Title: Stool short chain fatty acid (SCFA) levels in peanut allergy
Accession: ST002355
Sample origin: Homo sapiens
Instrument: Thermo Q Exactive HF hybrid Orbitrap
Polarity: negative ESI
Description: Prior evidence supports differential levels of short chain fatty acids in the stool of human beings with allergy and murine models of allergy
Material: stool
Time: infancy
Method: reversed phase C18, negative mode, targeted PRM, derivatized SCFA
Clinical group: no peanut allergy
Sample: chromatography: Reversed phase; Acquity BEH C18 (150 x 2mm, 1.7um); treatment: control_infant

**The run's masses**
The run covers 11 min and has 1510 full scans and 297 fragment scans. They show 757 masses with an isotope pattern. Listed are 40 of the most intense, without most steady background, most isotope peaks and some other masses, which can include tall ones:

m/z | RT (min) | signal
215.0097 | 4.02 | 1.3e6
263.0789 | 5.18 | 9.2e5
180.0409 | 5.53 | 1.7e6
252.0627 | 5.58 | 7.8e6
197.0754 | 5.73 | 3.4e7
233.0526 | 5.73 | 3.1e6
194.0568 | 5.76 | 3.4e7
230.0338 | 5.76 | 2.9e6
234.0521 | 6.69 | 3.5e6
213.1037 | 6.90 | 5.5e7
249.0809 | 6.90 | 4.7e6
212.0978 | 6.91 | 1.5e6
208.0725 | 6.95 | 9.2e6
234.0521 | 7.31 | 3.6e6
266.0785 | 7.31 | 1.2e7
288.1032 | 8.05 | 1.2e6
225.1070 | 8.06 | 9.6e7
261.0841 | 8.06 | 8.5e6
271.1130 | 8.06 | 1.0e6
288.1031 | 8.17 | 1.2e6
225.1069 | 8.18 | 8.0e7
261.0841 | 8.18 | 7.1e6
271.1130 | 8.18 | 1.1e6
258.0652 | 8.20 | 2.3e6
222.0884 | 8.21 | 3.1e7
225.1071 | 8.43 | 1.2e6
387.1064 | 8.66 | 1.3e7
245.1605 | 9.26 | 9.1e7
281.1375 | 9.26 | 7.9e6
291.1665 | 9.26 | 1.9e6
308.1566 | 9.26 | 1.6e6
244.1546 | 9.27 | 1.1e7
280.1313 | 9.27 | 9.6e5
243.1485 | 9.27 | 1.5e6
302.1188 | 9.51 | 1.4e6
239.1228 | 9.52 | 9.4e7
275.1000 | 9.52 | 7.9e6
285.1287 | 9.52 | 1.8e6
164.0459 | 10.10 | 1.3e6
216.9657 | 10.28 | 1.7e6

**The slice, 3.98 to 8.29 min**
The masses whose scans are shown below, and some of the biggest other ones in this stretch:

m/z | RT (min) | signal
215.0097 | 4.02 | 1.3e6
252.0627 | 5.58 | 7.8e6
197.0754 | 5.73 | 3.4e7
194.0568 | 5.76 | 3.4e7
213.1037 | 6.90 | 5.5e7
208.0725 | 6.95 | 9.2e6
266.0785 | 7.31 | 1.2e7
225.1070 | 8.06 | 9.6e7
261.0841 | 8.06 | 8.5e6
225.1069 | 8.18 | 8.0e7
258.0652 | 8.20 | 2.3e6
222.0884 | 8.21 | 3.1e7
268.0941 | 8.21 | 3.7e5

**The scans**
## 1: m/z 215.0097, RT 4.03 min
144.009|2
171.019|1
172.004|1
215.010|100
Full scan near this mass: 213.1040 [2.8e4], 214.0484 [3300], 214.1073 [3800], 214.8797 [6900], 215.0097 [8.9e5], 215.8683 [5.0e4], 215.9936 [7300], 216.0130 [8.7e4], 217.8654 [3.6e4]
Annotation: Ion C10H3N2O4-, likely [M-H]- of C10H4N2O4; structure open.
Candidates for C10H4N2O4 [M-H]-, with the chance of each:
  pyrrolo[3,4-f]isoindole-1,3,5,7-tetrone, O=c1[nH]c(=O)c2cc3c(=O)[nH]c(=O)c3cc12 (0.49)
  pyrrolo[3,4-e]isoindole-1,3,6,8-tetrone, O=c1[nH]c(=O)c2c1ccc1c(=O)[nH]c(=O)c12 (0.11)
  3,5-diiminofuro[3,4-f][2]benzofuran-1,7-dione, N=c1oc(=O)c2cc3c(=O)oc(=N)c3cc12 (0.04)
  none of these (0.36)

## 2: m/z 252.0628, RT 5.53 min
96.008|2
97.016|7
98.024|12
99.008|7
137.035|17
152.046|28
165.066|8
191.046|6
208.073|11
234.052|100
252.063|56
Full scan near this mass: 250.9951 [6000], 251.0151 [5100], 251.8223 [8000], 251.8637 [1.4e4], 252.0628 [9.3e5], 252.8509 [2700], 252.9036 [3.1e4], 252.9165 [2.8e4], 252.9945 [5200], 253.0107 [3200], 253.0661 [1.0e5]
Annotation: Ion C10H10N3O5-, likely [M-H]- of C10H11N3O5; structure open. Class: Benzene and substituted derivatives.
Fragment ions:
  98.024 C4H4NO2-
  99.008 C4H3O3-
  152.046 C6H6N3O2-
  165.066 C8H9N2O2- (loss of C2HNO3)
  191.046 C9H7N2O3- (loss of CH3NO2)
  208.073 C9H10N3O3- (loss of CO2)
  234.052 C10H8N3O4- (loss of H2O)
  252.063 C10H10N3O5- precursor
Candidates for C10H11N3O5 [M-H]-, with the chance of each:
  4-[2-(4-nitrophenyl)hydrazinyl]-4-oxobutanoic acid, O=C(O)CCC(=O)NNc1ccc([N+](=O)[O-])cc1 (in silico) (0.20)
  O=C(O)CCC(=O)NNc1cccc([N+](=O)[O-])c1 (in silico) (0.03)
  none of these (0.77)

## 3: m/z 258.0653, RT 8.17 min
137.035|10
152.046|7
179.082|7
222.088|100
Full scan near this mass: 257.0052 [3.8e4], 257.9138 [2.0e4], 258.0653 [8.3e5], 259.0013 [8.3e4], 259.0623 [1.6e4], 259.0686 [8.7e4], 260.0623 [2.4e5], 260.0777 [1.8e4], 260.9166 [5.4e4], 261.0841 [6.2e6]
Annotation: Ion C10H13ClN3O3-, likely [M+Cl]- of C10H13N3O3; structure open. This ion alone may not settle the call.
Fragment ions:
  152.046 C6H6N3O2-
  179.082 C9H11N2O2- (loss of CH2ClNO)
  222.088 C10H12N3O3- (loss of HCl)

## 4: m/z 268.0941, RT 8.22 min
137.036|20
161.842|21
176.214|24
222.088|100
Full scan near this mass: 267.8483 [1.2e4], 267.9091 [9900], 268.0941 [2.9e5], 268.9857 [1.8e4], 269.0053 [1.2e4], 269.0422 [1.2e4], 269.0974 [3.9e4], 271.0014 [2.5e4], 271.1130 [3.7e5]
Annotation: Elutes with scan 3, and together they fit one molecule, C10H13N3O3, as [M+Cl]- there and [M+HCOO]- here. So this ion is probably C11H14N3O5-.
Fragment ions:
  222.088 C10H12N3O3- (loss of CH2O2)

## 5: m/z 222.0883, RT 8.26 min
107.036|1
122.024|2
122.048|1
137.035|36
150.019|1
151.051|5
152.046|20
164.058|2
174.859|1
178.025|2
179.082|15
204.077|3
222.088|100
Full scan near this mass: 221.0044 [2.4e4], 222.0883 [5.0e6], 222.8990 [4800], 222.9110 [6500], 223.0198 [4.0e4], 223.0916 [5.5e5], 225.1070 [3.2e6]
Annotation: Comes out with scan 3, and the two masses fit one molecule, C10H13N3O3, as [M+Cl]- there and [M-H]- here. That would make the ion C10H12N3O3-.
Fragment ions:
  122.024 C6H4NO2-
  151.051 C7H7N2O2- (loss of C3H5NO)
  152.046 C6H6N3O2- (loss of C4H6O)
  178.025 C7H4N3O3- (loss of C3H8)
  179.082 C9H11N2O2- (loss of HNCO)
  204.077 C10H10N3O2- (loss of H2O)
  222.088 C10H12N3O3- precursor

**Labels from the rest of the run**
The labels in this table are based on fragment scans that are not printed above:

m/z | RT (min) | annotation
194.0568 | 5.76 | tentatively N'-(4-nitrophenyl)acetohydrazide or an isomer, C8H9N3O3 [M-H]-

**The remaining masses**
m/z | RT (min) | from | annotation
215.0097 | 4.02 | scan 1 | probably C10H4N2O4 [M-H]-
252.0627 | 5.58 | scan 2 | probably C10H11N3O5 [M-H]-
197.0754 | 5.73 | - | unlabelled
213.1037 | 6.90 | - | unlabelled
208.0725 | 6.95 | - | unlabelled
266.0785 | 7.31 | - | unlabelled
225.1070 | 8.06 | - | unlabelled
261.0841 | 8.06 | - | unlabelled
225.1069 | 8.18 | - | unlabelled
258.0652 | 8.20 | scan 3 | probably C10H13N3O3 [M+Cl]-
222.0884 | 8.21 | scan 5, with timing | probably [M-H]- of the molecule that gives 258.0652 (C10H13N3O3)
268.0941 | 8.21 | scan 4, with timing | probably [M+HCOO]- of the molecule that gives 258.0652 (C10H13N3O3)

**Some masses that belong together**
- At 8.20 min, 3 masses probably come from one molecule, C10H13N3O3: 258.0652 [M+Cl]-, 222.0884 [M-H]- and 268.0941 [M+HCOO]-.